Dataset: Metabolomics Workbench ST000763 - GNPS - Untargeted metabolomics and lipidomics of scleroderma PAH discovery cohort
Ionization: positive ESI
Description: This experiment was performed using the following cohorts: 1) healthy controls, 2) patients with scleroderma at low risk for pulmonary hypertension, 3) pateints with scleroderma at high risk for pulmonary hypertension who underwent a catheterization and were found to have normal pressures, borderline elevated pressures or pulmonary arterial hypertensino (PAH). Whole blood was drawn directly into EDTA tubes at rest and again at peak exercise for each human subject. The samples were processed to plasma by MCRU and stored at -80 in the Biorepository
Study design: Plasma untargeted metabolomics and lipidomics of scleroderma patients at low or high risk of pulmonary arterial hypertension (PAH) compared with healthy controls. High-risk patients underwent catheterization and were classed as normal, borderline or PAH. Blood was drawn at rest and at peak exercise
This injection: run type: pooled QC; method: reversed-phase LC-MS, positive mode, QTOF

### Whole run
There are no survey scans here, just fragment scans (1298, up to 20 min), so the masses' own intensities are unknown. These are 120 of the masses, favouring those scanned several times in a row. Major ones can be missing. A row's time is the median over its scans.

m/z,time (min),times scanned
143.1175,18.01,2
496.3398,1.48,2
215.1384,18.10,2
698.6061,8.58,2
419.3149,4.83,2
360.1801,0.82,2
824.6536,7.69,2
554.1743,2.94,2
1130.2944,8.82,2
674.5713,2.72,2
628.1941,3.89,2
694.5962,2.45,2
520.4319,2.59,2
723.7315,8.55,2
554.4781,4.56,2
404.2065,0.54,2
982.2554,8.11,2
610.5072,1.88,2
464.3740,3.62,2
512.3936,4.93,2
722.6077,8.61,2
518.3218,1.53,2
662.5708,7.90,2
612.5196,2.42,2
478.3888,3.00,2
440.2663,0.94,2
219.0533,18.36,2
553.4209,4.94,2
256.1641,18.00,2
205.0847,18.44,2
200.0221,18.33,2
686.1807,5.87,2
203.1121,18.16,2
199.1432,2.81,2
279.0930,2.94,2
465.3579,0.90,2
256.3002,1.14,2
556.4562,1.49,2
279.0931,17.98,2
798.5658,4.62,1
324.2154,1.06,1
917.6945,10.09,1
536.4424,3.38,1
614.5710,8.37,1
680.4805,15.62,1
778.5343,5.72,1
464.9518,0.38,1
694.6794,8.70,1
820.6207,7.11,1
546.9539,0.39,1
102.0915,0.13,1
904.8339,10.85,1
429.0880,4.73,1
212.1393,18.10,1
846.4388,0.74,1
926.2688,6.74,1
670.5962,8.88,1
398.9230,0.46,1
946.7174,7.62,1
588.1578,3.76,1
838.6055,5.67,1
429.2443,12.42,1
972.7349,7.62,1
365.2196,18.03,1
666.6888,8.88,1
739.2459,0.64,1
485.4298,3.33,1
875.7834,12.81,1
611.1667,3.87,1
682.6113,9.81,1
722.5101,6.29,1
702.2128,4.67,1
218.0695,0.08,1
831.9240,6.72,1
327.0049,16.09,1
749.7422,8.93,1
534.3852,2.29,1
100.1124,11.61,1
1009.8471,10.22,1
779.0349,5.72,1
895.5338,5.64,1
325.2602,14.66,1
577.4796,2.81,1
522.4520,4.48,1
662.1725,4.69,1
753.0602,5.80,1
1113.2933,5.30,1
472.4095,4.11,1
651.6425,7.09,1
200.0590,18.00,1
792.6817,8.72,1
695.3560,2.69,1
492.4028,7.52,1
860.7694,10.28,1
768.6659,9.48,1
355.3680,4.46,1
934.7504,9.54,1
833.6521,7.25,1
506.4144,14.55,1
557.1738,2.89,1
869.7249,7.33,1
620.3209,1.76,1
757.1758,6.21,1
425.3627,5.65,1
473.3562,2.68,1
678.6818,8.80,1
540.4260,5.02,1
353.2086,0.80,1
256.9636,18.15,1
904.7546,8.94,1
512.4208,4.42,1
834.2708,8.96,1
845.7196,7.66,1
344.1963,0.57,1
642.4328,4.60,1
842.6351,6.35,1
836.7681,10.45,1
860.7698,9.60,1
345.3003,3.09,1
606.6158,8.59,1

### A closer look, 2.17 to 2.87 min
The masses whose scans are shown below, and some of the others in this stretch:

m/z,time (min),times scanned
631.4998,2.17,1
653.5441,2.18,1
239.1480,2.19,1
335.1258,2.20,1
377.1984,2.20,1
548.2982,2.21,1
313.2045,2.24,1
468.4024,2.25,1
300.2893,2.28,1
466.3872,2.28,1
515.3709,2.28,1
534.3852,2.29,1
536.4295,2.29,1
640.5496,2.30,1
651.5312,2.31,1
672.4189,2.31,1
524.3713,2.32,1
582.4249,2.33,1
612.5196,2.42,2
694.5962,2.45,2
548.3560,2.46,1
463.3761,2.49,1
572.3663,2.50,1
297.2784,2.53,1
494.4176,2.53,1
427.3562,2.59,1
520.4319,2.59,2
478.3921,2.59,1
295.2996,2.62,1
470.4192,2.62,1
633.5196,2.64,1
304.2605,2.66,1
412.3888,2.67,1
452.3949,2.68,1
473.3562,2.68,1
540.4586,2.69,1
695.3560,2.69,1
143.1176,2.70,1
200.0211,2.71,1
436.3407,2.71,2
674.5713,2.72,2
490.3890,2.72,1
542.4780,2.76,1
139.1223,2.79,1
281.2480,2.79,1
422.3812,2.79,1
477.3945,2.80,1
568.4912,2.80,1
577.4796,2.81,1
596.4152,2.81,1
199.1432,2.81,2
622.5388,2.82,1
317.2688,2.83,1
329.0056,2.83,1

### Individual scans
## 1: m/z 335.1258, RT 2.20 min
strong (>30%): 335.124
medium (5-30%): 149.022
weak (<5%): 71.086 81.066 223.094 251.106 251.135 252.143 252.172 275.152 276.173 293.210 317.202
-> Likely Benzyl butyl phthalate, CCCCOC(=O)c1ccccc1C(=O)OCc1ccccc1 or a close isomer (C19H20O4, [M+Na]+). Likely class: Benzene and substituted derivatives. Another ion of the same compound would help confirm this.

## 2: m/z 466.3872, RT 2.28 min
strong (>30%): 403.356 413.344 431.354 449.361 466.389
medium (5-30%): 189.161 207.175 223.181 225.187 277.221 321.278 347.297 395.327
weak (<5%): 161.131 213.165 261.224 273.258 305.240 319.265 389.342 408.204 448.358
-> Mass differences fit NH3 to 449.361. Best ion formula, uncertain: C26H53NNaO4+. Another ion of the same compound would help confirm this.

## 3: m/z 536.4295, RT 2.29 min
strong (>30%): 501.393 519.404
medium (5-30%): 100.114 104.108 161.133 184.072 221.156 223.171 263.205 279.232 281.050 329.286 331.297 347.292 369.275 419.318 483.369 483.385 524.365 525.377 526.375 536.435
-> Mass differences fit NH3 to 519.404, H2O + NH3 to 501.393. Low-mass fragments fit 161.133 C12H17+. No formula scored well. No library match.

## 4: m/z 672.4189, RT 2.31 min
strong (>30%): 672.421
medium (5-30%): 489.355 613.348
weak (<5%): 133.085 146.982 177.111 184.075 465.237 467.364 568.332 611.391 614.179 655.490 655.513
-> Mass differences fit C3H9N to 613.348. Assigned product ions: 613.348 C30H55NaO9P+, 489.355 C28H50NaO5+. Best ion formula, uncertain: C33H64NNaO9P+.

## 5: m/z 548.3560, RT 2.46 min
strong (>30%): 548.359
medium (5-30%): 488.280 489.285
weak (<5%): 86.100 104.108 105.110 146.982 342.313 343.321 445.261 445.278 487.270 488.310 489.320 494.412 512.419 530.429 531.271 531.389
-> Mass differences fit C3H9N to 489.285. A weak lead: LPC 18:0 or its isomer PC O-18:0, C26H54NO7P, [M+Na]+. The selected precursor is its M+2 isotope peak.

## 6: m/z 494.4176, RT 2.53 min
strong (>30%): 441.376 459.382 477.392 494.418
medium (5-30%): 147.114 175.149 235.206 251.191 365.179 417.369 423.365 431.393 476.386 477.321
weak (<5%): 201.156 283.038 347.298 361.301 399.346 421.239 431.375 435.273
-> Mass differences fit NH3 to 477.392, H2O + NH3 to 459.382. Tentative formulas, best first: C30H56NO4+, score 0.60. Assuming C30H56NO4+: fragment formulas: 477.392 C30H53O4+, 459.382 C30H51O3+, 441.376 C30H49O2+. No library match.

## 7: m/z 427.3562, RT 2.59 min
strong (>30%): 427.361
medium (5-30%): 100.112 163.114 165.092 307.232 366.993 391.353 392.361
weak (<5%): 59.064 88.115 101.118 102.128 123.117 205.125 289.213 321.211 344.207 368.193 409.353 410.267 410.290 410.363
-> Low-mass fragments fit 123.117 C9H15+, 102.128 C6H16N+, 100.112 C6H14N+. No formula scored well. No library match.

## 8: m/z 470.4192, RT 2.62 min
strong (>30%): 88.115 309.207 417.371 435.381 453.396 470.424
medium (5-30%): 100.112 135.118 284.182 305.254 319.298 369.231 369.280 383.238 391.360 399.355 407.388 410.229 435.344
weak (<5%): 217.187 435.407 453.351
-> Mass differences fit H2O + NH3 to 435.381. Low-mass fragments fit 100.112 C6H14N+. No formula scored well. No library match.

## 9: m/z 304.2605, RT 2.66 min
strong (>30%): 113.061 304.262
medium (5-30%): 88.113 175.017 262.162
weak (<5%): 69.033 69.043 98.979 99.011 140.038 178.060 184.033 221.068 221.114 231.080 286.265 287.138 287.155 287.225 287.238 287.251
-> The ion is C18H35NNaO+. Another ion of the same compound would help confirm this.

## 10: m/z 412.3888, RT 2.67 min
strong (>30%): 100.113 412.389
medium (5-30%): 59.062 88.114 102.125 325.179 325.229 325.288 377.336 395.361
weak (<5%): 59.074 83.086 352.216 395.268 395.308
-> Low-mass fragments fit 100.113 C6H14N+, 83.086 C6H11+. Tentative formulas, best first: C24H50N3O2+, score 0.37. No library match.

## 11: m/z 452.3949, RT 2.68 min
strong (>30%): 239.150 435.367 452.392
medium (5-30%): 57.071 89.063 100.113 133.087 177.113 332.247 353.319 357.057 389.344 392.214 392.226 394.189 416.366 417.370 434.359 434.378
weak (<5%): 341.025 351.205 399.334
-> Likely formula C24H50O6 ([M+NH4]+, ion C24H54NO6+). A better scan would help confirm this.
Structure candidates for C24H50O6 [M+NH4]+, most likely first:
CCCCCCCCCCCCCCOCCOCCOCCOCCOCCO, p=35%
CCCCCCCCCCCCC(C)OCCOCCOCCOCCOCCO (in silico), p=4%
other, p=61%

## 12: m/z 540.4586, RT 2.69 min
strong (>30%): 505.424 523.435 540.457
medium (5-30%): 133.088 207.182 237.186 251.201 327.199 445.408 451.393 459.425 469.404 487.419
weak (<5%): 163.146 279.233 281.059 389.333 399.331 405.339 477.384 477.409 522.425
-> Mass differences fit NH3 to 523.435, H2O + NH3 to 505.424. No formula scored well. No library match.

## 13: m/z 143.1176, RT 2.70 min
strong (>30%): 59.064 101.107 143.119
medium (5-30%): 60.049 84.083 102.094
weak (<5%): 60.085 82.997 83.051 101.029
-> Mass differences fit C2H2O to 101.107. Best ion formula, uncertain: C7H15N2O+. Another ion of the same compound would help confirm this.

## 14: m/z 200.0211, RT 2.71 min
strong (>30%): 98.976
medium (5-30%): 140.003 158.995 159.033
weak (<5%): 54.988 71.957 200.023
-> Reads as calcium adduct ion (CaC6H10NO4+).

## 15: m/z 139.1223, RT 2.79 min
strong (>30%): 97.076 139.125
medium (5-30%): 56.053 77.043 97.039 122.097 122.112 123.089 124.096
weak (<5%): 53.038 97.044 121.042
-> Mass differences fit C3H6 to 97.076. Low-mass fragments fit 97.076 C5H9N2+. Tentative formulas, best first: C8H15N2+, score 0.51. The first would be C8H14N2 as [M+H]+. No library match.

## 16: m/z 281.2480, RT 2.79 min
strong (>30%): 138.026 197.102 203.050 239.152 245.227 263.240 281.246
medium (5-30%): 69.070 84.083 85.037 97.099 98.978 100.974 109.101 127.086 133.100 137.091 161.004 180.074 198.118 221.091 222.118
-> Mass differences fit 2 H2O to 245.227. Low-mass fragments fit 109.101 C8H13+, 69.070 C5H9+. No formula scored well. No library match.

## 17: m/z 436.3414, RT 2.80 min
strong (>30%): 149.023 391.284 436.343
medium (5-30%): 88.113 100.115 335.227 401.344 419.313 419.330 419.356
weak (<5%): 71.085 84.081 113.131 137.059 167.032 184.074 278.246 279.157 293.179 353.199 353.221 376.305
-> Mass differences fit C2H7N to 391.284. [M+NH4]+ of C26H42O4; a weak lead is Diisononyl phthalate, CC(C)CCCCCCOC(=O)c1ccccc1C(=O)OCCCCCCC(C)C or something close to it. Likely class: Benzene and substituted derivatives. A better scan would help confirm this.
Structure candidates for C26H42O4 [M+NH4]+, most likely first:
Diisononyl phthalate, CC(C)CCCCCCOC(=O)c1ccccc1C(=O)OCCCCCCC(C)C, p=21%
Dinonyl phthalate, CCCCCCCCCOC(=O)c1ccccc1C(=O)OCCCCCCCCC, p=5%
Octyl decyl phthalate, CCCCCCCCCCOC(=O)c1ccccc1C(=O)OCCCCCCCC, p=5%
2-octadecoxycarbonylbenzoic acid, CCCCCCCCCCCCCCCCCCOC(=O)c1ccccc1C(=O)O, p=5%
2-(11-methylheptadecoxycarbonyl)benzoic acid, CCCCCCC(C)CCCCCCCCCCOC(=O)c1ccccc1C(=O)O, p=4%
other, p=60%

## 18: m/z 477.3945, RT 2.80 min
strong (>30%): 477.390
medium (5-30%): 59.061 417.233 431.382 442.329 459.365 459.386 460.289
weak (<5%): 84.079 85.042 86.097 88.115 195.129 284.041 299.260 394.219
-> Mass differences fit H2O to 459.386. Low-mass fragments fit 86.097 C5H12N+. No formula scored well. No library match.

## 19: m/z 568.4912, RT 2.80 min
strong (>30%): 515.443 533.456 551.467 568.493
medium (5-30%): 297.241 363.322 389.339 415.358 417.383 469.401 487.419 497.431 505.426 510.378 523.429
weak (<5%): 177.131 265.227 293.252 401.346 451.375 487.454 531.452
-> Mass differences fit NH3 to 551.467, H2O + NH3 to 533.456. Likely formula C34H62O5 ([M+NH4]+, ion C34H66NO5+). A better scan would help confirm this.

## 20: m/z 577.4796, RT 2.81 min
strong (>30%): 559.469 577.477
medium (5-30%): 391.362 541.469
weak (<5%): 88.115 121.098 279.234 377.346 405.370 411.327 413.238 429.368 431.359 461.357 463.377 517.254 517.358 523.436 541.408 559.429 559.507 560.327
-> Mass differences fit H2O to 559.469. Tentative formulas, best first: C31H65N2O7+, score 0.73. The first would be C31H64N2O7 as [M+H]+. Assuming C31H65N2O7+: peaks explained: 559.469 C31H63N2O6+, 405.370 C22H49N2O4+. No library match.

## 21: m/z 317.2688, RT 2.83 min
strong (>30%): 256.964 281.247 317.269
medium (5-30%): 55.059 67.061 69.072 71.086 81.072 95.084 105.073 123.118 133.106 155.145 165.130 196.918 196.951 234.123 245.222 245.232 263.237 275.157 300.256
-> Mass differences fit 2 H2O to 281.247, 3 H2O to 263.237. [M+H]+ of C18H36O4; a weak lead is 9,10-Dihydroxystearic acid, CCCCCCCCC(O)C(O)CCCCCCCC(=O)O or something close to it.

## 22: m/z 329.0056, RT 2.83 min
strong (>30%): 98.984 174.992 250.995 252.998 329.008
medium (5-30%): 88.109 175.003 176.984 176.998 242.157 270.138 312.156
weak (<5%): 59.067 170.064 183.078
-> Tentative formulas, best first: C9H12N2NaO6P2+, score 0.14. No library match.

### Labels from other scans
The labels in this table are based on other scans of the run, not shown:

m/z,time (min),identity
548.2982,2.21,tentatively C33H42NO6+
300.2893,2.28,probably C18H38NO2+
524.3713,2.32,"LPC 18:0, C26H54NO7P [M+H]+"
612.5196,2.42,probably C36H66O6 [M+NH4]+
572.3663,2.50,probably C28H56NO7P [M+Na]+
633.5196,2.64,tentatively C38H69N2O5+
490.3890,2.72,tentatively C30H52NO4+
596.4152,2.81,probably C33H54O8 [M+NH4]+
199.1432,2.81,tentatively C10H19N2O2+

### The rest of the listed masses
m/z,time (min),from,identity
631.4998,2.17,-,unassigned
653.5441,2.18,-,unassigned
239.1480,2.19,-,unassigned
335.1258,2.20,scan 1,"likely Benzyl butyl phthalate or an isomer, C19H20O4 [M+Na]+, usually a lab contaminant"
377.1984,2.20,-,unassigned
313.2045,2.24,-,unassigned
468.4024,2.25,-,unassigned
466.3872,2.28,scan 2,tentatively C26H53NNaO4+
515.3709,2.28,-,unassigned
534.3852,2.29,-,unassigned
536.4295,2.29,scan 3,unassigned
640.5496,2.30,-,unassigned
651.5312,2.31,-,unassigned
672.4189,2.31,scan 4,tentatively C33H64NNaO9P+
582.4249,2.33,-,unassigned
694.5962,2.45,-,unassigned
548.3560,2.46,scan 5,perhaps an isotope peak of C26H54NNaO7P+
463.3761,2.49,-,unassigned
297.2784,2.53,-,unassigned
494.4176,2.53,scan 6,unassigned
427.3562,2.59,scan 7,unassigned
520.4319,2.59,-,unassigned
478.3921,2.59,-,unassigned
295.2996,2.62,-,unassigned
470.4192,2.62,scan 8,unassigned
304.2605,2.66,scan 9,probably C18H35NNaO+
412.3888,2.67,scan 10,unassigned
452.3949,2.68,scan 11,probably C24H50O6 [M+NH4]+
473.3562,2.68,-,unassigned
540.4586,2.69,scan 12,unassigned
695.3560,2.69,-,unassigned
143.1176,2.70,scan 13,tentatively C7H15N2O+
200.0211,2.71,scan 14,probably a calcium adduct ion
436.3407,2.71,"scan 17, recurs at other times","tentatively Diisononyl phthalate or an isomer, C26H42O4 [M+NH4]+, usually a lab contaminant (perhaps background, or a peak's tail)"
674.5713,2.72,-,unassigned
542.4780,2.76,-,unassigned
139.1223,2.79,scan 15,unassigned
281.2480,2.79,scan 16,unassigned
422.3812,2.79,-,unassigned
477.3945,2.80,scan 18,unassigned
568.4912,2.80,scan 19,probably C34H62O5 [M+NH4]+
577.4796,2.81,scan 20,unassigned
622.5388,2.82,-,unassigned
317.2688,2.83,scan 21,"tentatively 9,10-Dihydroxystearic acid or an isomer, C18H36O4 [M+H]+"
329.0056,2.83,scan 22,unassigned